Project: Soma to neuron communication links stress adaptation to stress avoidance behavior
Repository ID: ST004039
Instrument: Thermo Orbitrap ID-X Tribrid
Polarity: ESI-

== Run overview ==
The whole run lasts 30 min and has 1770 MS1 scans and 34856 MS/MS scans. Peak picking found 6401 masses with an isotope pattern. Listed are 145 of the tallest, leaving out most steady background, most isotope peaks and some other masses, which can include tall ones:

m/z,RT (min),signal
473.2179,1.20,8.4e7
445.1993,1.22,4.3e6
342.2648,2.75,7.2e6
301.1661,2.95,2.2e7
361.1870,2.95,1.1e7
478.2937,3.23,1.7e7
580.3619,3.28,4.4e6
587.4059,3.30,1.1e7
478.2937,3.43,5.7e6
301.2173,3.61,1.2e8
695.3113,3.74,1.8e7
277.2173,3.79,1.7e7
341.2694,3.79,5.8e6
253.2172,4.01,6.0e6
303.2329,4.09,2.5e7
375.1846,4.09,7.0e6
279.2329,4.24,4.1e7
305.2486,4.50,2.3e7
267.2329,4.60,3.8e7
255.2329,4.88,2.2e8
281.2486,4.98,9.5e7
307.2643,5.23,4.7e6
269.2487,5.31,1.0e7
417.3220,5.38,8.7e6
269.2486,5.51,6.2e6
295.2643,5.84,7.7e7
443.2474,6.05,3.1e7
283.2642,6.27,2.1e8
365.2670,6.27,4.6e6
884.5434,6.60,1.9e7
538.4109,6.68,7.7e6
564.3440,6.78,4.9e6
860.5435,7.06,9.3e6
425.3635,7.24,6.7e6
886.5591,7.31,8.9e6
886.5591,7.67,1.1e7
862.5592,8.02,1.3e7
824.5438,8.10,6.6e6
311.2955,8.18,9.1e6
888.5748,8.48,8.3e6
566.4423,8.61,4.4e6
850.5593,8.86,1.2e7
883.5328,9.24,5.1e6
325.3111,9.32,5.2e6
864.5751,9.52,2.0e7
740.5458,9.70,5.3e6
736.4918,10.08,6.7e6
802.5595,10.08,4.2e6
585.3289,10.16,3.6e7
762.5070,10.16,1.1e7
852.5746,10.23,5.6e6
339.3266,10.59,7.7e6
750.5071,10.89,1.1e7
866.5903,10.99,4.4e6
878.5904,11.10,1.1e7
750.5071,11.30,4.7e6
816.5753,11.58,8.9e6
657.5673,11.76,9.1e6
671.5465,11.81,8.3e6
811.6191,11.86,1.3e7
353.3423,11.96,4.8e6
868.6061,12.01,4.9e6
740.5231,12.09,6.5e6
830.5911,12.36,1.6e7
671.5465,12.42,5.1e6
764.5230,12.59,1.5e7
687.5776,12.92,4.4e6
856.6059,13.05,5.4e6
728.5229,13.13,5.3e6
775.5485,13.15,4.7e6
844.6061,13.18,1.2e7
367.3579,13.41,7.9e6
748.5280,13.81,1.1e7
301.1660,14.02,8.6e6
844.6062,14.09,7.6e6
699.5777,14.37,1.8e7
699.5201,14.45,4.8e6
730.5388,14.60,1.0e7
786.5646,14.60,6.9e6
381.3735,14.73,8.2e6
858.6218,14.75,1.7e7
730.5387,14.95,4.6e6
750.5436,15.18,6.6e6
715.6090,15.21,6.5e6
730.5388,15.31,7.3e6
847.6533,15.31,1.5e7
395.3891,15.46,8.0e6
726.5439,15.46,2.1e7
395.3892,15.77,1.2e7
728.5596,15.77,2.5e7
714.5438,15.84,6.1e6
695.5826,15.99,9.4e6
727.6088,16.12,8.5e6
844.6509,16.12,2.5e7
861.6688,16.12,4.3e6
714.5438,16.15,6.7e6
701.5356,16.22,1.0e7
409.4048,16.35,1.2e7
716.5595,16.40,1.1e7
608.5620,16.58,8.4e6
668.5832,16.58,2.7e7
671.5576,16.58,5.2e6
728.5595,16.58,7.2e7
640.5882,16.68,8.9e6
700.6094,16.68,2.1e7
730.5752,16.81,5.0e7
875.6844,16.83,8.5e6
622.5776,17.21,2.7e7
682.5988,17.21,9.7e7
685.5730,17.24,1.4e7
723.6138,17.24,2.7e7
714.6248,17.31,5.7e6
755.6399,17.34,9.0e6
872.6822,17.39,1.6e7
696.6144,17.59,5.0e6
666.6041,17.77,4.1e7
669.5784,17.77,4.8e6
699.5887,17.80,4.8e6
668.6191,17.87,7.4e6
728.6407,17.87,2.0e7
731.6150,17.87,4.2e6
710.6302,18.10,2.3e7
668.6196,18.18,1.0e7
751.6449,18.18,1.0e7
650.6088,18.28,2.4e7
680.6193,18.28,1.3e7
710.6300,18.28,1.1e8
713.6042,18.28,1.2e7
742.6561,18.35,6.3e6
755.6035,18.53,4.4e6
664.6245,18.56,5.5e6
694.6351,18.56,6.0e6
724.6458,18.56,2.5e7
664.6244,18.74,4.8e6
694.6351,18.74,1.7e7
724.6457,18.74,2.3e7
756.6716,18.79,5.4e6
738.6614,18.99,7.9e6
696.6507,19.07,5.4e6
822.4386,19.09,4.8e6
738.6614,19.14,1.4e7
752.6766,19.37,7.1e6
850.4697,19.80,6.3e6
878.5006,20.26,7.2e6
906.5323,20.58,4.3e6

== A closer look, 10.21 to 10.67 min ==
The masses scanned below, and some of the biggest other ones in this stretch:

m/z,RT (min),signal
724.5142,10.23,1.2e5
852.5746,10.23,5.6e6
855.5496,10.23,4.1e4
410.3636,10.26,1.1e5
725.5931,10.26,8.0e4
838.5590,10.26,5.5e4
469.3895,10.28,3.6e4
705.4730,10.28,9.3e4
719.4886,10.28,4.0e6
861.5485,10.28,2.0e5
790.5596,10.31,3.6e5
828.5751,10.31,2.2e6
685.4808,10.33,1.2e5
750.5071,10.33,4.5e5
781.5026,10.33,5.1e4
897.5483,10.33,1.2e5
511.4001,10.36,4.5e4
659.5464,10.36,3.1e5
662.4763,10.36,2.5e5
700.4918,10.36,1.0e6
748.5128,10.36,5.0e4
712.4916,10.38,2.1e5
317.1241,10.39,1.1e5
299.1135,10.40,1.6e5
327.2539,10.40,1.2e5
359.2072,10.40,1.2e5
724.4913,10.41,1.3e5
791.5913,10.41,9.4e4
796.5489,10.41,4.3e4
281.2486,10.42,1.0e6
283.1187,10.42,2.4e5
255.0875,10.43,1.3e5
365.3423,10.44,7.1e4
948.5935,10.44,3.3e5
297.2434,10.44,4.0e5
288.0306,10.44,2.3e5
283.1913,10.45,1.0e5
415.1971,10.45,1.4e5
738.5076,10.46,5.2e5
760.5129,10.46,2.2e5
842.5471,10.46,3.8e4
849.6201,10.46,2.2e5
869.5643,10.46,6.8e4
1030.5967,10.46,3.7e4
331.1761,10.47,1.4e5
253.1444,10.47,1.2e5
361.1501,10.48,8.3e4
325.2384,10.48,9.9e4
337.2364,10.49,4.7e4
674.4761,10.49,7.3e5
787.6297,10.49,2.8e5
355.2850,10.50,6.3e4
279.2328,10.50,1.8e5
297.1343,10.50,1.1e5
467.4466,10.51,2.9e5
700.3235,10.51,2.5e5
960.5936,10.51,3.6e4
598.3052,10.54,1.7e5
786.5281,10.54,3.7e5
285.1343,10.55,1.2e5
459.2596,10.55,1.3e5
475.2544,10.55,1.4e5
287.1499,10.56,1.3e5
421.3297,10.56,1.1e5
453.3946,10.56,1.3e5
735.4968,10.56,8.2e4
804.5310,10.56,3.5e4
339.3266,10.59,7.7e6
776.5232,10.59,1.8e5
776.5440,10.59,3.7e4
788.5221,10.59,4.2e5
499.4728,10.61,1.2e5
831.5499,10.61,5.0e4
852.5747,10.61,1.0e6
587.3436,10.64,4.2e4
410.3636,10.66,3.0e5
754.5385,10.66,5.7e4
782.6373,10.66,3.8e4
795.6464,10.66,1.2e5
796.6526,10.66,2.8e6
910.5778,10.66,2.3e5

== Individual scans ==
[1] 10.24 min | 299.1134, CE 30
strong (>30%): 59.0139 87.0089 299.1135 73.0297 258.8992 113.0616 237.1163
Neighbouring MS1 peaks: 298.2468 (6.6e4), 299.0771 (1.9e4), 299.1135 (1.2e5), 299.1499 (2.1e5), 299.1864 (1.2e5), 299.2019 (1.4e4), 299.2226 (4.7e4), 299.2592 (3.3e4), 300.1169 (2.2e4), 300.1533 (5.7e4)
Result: Ion formula probably C14H19O7-. The spectrum may be mixed.
Annotated peaks:
59.0139 = C2H3O2-
73.0297 = C3H5O2-
87.0089 = C3H3O3-
113.0616 = C6H9O2-
299.1135 = C14H19O7- precursor

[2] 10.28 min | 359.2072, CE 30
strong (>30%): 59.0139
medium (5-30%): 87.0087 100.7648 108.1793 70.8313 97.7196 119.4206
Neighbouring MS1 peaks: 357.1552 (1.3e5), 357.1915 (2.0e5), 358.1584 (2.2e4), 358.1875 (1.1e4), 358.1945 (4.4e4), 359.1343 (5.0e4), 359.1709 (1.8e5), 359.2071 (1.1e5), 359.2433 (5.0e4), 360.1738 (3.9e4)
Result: Ion formula probably C18H31O7-. The spectrum may be mixed.
Annotated peaks:
59.0139 = C2H3O2-
87.0087 = C3H3O3-

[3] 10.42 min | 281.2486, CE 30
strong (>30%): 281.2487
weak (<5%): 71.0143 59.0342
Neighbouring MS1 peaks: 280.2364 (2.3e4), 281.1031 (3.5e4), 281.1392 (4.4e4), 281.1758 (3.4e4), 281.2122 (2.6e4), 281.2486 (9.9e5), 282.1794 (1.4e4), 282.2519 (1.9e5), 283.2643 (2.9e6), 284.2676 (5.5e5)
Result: Ion formula probably C18H33O2-. This ion alone may not settle the call.
Annotated peaks:
71.0143 = C3H3O2-
281.2487 = C18H33O2- precursor

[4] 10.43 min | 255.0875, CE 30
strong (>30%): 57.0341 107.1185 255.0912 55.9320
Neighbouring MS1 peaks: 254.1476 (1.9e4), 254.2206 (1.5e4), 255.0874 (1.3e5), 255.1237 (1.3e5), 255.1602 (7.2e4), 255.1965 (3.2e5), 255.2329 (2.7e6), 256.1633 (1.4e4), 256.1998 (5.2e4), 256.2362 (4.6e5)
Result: Ion formula probably C12H15O6-. This scan alone may not settle the call. The spectrum may be mixed.

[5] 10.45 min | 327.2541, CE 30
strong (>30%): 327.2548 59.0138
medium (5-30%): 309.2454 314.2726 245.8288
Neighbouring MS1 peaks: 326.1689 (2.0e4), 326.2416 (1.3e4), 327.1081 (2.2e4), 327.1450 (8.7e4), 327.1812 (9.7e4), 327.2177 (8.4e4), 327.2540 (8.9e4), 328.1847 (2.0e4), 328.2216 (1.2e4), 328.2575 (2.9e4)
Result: Ion formula C19H35O4-; adduct and structure open. The spectrum may be mixed.

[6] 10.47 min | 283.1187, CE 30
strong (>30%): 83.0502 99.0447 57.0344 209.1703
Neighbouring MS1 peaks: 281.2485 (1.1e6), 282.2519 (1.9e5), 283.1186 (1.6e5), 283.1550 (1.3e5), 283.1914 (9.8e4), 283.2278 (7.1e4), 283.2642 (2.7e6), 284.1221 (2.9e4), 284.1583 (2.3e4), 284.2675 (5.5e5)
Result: Ion formula probably C14H19O6-. The spectrum may be mixed.
Annotated peaks:
57.0344 = C3H5O-
83.0502 = C5H7O-
99.0447 = C5H7O2-

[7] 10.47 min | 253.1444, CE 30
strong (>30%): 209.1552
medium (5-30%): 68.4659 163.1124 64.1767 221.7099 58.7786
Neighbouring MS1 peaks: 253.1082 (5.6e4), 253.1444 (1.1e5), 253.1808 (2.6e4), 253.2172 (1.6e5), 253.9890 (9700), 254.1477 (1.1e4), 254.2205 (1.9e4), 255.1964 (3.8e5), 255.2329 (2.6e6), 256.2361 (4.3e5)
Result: Likely formula C14H22O4 ([M-H]-, ion C14H21O4-). The spectrum may be mixed.
Chance of each structure for C14H22O4 [M-H]-:
0.12 C=C1C(=O)OC(CCCCCCCC)C1C(=O)O
0.88 other
Annotated peaks:
163.1124 = C11H15O-
209.1552 = C13H21O2-

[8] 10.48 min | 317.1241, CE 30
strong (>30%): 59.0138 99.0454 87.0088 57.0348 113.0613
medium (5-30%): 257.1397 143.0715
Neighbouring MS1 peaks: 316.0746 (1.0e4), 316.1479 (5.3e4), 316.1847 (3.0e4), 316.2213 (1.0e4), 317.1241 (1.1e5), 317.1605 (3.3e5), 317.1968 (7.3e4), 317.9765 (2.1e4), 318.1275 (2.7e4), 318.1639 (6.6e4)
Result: Ion formula probably C14H21O8-. The spectrum may be mixed.
Annotated peaks:
57.0348 = C3H5O-
59.0138 = C2H3O2-
87.0088 = C3H3O3-
99.0454 = C5H7O2-
113.0613 = C6H9O2-
143.0715 = C7H11O3-

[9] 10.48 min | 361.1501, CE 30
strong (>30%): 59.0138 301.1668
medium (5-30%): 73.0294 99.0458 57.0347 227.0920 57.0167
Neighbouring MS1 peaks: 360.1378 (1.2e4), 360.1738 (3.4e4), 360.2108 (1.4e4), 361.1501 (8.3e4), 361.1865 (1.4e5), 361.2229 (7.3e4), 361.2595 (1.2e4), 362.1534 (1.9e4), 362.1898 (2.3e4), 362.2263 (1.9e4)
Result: Ion formula probably C16H25O9-. This scan alone may not settle the call. The spectrum may be mixed.
Annotated peaks:
57.0347 = C3H5O-
59.0138 = C2H3O2-
73.0294 = C3H5O2-
99.0458 = C5H7O2-
227.0920 = C11H15O5-

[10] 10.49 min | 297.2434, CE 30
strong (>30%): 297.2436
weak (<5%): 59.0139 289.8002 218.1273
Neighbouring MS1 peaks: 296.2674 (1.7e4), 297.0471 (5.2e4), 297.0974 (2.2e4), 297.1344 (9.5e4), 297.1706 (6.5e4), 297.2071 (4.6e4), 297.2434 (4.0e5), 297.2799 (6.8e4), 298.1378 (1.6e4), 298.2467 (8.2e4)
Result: Ion formula probably C18H33O3-.

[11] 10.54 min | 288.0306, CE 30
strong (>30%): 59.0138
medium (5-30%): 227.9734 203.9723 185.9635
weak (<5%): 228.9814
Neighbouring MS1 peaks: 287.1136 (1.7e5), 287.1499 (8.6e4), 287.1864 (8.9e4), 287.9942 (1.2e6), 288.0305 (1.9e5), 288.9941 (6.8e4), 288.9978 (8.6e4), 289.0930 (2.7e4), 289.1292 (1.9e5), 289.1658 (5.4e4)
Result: Tentative formulas, best first: C11H12Cl2N3O2- 0.09. The spectrum may be mixed.

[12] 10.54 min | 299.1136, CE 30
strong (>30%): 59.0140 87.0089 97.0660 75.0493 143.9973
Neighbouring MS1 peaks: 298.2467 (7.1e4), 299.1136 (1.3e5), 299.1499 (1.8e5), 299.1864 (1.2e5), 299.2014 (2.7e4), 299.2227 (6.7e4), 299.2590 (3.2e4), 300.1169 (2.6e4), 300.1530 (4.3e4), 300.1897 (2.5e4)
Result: Ion formula probably C14H19O7-. The spectrum may be mixed.
Annotated peaks:
59.0140 = C2H3O2-
87.0089 = C3H3O3-
97.0660 = C6H9O-

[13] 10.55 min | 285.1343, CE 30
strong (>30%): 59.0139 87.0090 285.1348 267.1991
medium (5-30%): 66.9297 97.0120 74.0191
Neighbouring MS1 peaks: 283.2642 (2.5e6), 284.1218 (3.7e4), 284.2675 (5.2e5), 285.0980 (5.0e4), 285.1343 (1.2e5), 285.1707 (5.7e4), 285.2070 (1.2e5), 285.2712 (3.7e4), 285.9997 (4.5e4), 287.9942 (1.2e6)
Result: Ion formula C14H21O6-; adduct and structure open. This scan alone may not settle the call. The spectrum may be mixed.
Annotated peaks:
59.0139 = C2H3O2-
87.0090 = C3H3O3-
285.1348 = C14H21O6- precursor

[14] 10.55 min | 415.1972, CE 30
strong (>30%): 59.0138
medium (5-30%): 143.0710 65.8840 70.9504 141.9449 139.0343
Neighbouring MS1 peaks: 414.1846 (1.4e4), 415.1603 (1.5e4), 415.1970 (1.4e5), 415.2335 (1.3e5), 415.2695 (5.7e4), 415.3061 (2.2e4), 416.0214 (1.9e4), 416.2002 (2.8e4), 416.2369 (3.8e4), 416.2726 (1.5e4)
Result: Ion formula C20H31O9-; adduct and structure open. This scan alone may not settle the call. The spectrum may be mixed.
Annotated peaks:
59.0138 = C2H3O2-
143.0710 = C7H11O3-

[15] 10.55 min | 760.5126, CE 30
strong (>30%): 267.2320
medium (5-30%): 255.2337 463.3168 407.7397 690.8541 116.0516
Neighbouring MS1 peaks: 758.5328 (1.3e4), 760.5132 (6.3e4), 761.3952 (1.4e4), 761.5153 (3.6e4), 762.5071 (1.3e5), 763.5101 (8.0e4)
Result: Likely formula C40H76NO10P ([M-H]-, ion C40H75NO10P-).
Annotated peaks:
255.2337 = C16H31O2-
267.2320 = C17H31O2-

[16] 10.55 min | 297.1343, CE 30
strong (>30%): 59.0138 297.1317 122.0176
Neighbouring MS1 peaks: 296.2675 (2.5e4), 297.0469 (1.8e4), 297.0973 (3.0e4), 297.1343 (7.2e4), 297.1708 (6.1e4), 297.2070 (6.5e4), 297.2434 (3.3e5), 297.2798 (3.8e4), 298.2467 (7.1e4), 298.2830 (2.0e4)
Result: Ion formula probably C15H21O6-. This scan alone may not settle the call. The spectrum may be mixed.
Annotated peaks:
59.0138 = C2H3O2-
297.1317 = C15H21O6- precursor

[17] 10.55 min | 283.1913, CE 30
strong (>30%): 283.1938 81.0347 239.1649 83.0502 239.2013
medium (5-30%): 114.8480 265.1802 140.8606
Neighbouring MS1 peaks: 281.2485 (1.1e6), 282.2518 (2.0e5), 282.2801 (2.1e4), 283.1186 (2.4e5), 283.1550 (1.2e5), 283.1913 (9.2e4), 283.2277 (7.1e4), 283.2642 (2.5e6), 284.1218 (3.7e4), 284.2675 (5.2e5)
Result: Likely formula C16H28O4 ([M-H]-, ion C16H27O4-). The spectrum may be mixed.
Annotated peaks:
81.0347 = C5H5O-
83.0502 = C5H7O-
239.1649 = C14H23O3-
239.2013 = C15H27O2-
265.1802 = C16H25O3-
283.1938 = C16H27O4- precursor

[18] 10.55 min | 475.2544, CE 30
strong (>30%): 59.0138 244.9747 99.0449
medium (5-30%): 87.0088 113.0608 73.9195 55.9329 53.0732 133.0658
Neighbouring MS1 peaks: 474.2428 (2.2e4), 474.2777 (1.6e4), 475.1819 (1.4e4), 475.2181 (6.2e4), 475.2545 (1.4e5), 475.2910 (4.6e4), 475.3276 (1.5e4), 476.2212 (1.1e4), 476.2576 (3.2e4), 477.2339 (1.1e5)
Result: Ion formula C23H39O10-; adduct and structure open. This scan alone may not settle the call.
Annotated peaks:
59.0138 = C2H3O2-
87.0088 = C3H3O3-
99.0449 = C5H7O2-
113.0608 = C6H9O2-
133.0658 = C9H9O-

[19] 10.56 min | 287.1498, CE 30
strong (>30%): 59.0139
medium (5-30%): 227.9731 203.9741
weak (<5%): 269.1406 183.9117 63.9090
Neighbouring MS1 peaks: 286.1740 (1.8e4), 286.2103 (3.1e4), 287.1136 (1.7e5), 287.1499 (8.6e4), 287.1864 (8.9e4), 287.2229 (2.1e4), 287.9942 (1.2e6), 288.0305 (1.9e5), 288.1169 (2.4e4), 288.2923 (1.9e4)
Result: Ion formula probably C14H23O6-. The spectrum may be mixed.
Annotated peaks:
59.0139 = C2H3O2-

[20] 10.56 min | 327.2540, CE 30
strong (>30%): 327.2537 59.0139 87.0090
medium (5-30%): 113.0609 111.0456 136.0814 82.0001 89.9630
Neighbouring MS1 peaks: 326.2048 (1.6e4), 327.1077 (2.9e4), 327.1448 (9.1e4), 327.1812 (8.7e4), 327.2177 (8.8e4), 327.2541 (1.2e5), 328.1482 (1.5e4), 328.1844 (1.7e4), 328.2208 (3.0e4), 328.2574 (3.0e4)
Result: Ion formula probably C19H35O4-. The spectrum may be mixed.
Annotated peaks:
59.0139 = C2H3O2-
87.0090 = C3H3O3-
111.0456 = C6H7O2-
113.0609 = C6H9O2-
327.2537 = C19H35O4- precursor

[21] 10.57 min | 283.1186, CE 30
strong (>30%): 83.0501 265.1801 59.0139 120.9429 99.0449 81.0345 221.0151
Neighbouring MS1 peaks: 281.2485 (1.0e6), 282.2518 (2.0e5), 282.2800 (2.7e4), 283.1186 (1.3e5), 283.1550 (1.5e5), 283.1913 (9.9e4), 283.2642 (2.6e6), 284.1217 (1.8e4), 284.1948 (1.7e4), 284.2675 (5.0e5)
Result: Ion formula probably C14H19O6-. The spectrum may be mixed.
Annotated peaks:
59.0139 = C2H3O2-
81.0345 = C5H5O-
83.0501 = C5H7O-
99.0449 = C5H7O2-

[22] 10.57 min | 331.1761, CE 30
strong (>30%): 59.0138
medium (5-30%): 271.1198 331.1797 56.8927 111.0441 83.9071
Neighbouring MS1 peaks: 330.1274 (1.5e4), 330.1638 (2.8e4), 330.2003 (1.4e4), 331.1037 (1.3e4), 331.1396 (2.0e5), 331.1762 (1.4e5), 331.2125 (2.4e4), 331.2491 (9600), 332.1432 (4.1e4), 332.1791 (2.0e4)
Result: Ion formula probably C16H27O7-. The spectrum may be mixed.
Annotated peaks:
59.0138 = C2H3O2-
331.1797 = C16H27O7- precursor

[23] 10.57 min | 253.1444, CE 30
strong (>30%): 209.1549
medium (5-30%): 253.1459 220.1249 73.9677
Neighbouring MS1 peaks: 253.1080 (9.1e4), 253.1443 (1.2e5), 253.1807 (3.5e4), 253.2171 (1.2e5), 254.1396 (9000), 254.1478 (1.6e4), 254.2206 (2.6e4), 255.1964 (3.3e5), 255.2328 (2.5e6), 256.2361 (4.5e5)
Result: Likely formula C14H22O4 ([M-H]-, ion C14H21O4-). The spectrum may be mixed.
Chance of each structure for C14H22O4 [M-H]-:
0.26 C=C1C(=O)OC(CCCCCCCC)C1C(=O)O
0.04 4-methyl-2-octyl-5-oxo-2H-furan-3-carboxylic acid, CCCCCCCCC1OC(=O)C(C)=C1C(=O)O
0.70 other
Annotated peaks:
209.1549 = C13H21O2-
253.1459 = C14H21O4- precursor

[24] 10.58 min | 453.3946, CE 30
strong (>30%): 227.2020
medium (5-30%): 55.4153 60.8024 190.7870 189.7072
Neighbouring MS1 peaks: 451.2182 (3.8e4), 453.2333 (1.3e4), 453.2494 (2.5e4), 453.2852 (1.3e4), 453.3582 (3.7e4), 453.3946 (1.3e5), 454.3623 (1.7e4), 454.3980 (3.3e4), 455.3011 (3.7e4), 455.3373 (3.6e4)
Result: Ion formula C28H53O4-; adduct and structure open. This scan alone may not settle the call.
Chance of each structure for C28H54O4 [M-H]-:
0.21 3-tetradecanoyloxytetradecanoic acid, CCCCCCCCCCCCCC(=O)OC(CCCCCCCCCCC)CC(=O)O
0.11 7-tetradecanoyloxytetradecanoic acid, CCCCCCCCCCCCCC(=O)OC(CCCCCCC)CCCCCC(=O)O
0.11 9-tetradecanoyloxytetradecanoic acid, CCCCCCCCCCCCCC(=O)OC(CCCCC)CCCCCCCC(=O)O
0.10 8-tetradecanoyloxytetradecanoic acid, CCCCCCCCCCCCCC(=O)OC(CCCCCC)CCCCCCC(=O)O
0.04 5-tetradecanoyloxytetradecanoic acid, CCCCCCCCCCCCCC(=O)OC(CCCCCCCCC)CCCC(=O)O
0.43 other
Annotated peaks:
227.2020 = C14H27O2-

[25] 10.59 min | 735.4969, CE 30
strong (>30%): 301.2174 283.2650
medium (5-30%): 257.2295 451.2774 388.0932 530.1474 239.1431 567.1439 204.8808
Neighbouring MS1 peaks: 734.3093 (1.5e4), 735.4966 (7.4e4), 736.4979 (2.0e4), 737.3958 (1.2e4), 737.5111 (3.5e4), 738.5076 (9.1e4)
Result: Ion formula probably C42H72O8P-. This scan alone may not settle the call.
Chance of each structure for C42H73O8P [M-H]-:
0.17 CCC=CCC=CCC=CCC=CCC=CCCCC(=O)OC(COC(=O)CCCCCCCCCCCCCCCCC)COP(=O)(O)OC
0.03 CCC=CCC=CCC=CCC=CCC=CCCCC(=O)OC(COC(=O)CCCCCCCCCCCCCCCC)COP(=O)(O)OCC
0.80 other
Annotated peaks:
283.2650 = C18H35O2-
301.2174 = C20H29O2-

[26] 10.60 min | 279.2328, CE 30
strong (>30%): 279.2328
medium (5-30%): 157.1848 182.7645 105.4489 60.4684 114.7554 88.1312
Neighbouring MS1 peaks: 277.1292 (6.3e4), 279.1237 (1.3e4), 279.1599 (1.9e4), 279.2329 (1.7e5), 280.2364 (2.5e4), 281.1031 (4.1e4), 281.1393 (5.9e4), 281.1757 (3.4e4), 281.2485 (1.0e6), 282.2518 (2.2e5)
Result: Ion formula probably C18H31O2-. This ion alone may not settle the call.

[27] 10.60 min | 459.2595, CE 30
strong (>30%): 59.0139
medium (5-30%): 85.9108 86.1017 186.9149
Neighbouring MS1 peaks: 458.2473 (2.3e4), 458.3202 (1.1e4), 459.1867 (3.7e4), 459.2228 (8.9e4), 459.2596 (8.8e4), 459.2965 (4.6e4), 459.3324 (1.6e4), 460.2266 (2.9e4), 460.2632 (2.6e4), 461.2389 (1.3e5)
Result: Ion formula probably C23H39O9-. This scan alone may not settle the call. The spectrum may be mixed.
Annotated peaks:
59.0139 = C2H3O2-

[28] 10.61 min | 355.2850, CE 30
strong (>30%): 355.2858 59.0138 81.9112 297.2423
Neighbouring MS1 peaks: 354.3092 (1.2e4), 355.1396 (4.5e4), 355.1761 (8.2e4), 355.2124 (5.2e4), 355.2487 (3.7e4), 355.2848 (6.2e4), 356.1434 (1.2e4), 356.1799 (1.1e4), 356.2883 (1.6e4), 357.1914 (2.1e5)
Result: Ion formula C21H39O4-; adduct and structure open. The spectrum may be mixed.

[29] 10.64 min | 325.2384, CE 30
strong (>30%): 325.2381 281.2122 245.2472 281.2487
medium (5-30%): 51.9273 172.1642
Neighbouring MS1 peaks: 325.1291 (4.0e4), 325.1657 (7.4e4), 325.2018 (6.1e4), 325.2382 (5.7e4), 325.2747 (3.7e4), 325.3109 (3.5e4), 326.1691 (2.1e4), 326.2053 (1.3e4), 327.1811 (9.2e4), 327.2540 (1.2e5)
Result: Ion formula probably C19H33O4-. The spectrum may be mixed.

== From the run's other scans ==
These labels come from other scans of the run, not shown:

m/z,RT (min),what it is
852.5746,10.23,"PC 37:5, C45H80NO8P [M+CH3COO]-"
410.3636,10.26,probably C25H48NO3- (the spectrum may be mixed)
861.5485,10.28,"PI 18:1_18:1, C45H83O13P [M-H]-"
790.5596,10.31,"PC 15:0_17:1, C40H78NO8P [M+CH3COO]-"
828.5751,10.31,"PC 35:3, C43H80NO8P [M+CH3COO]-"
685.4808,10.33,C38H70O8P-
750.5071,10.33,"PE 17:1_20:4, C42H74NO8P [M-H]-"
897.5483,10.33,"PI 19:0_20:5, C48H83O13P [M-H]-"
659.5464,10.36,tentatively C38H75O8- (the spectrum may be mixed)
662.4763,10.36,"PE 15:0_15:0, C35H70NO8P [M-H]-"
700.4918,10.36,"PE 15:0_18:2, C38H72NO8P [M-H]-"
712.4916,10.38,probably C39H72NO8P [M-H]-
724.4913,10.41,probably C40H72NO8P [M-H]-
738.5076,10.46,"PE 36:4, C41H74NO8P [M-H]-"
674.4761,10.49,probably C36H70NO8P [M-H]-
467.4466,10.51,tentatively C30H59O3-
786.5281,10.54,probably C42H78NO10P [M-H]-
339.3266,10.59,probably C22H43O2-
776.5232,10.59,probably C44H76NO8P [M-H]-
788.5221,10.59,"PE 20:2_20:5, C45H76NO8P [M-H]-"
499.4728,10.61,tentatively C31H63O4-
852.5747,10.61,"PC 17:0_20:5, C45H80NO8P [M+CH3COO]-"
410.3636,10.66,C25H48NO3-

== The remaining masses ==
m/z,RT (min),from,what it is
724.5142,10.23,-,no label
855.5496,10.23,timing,probably [M+NO3]- of the molecule that gives 852.5746 (PC 37:5)
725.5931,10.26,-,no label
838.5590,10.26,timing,probably [M+HCOO]- of the molecule that gives 852.5746 (PC 37:5)
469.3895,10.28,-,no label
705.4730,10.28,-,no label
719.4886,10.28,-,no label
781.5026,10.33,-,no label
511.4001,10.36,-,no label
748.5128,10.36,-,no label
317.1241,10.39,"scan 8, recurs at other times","tentatively C14H21O8- (the spectrum may be mixed) (perhaps background, or a peak's tail)"
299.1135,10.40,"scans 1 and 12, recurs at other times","tentatively C14H19O7- (the spectrum may be mixed) (perhaps background, or a peak's tail)"
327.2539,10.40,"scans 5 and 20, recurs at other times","probably C19H35O4- (the spectrum may be mixed) (perhaps background, or a peak's tail)"
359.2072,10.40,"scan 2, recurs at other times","tentatively C18H31O7- (the spectrum may be mixed) (perhaps background, or a peak's tail)"
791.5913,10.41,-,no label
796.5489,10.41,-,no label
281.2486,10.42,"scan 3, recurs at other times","tentatively C18H33O2- (perhaps background, or a peak's tail)"
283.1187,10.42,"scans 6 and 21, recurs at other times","tentatively C14H19O6- (the spectrum may be mixed) (perhaps background, or a peak's tail)"
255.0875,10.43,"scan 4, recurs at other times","tentatively C12H15O6- (the spectrum may be mixed) (perhaps background, or a peak's tail)"
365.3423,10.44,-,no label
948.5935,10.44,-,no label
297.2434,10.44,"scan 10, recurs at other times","tentatively C18H33O3- (perhaps background, or a peak's tail)"
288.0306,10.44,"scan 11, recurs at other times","no label (perhaps background, or a peak's tail)"
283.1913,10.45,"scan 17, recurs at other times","probably C16H28O4 [M-H]- (the spectrum may be mixed) (perhaps background, or a peak's tail)"
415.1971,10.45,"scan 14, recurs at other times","probably C20H31O9- (the spectrum may be mixed) (perhaps background, or a peak's tail)"
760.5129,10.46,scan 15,probably C40H76NO10P [M-H]-
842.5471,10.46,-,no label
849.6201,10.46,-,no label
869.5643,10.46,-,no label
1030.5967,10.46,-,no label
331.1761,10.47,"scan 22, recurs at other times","tentatively C16H27O7- (the spectrum may be mixed) (perhaps background, or a peak's tail)"
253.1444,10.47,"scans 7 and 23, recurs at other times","probably C14H22O4 [M-H]- (the spectrum may be mixed) (perhaps background, or a peak's tail)"
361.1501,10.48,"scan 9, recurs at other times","tentatively C16H25O9- (the spectrum may be mixed) (perhaps background, or a peak's tail)"
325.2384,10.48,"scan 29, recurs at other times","tentatively C19H33O4- (the spectrum may be mixed) (perhaps background, or a peak's tail)"
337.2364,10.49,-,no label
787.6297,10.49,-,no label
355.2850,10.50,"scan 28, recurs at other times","probably C21H39O4- (the spectrum may be mixed) (perhaps background, or a peak's tail)"
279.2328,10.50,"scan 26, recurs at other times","tentatively C18H31O2- (perhaps background, or a peak's tail)"
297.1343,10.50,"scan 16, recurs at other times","tentatively C15H21O6- (the spectrum may be mixed) (perhaps background, or a peak's tail)"
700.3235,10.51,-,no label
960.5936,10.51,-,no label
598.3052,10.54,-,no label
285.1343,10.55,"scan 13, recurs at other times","probably C14H21O6- (the spectrum may be mixed) (perhaps background, or a peak's tail)"
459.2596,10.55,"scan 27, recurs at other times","tentatively C23H39O9- (the spectrum may be mixed) (perhaps background, or a peak's tail)"
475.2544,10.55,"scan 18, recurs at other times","probably C23H39O10- (perhaps background, or a peak's tail)"
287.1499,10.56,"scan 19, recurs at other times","tentatively C14H23O6- (the spectrum may be mixed) (perhaps background, or a peak's tail)"
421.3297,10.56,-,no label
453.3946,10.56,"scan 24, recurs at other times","probably C28H53O4- (perhaps background, or a peak's tail)"
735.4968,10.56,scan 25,tentatively C42H72O8P-
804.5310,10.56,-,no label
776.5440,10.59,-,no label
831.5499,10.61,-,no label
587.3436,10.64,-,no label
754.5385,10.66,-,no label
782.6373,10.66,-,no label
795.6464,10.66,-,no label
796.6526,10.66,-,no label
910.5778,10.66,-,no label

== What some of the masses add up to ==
- At 10.23 min, 3 masses probably come from one molecule, PC 37:5 (C45H80NO8P): 852.5746 [M+CH3COO]-, 838.5590 [M+HCOO]- and 855.5496 [M+NO3]-.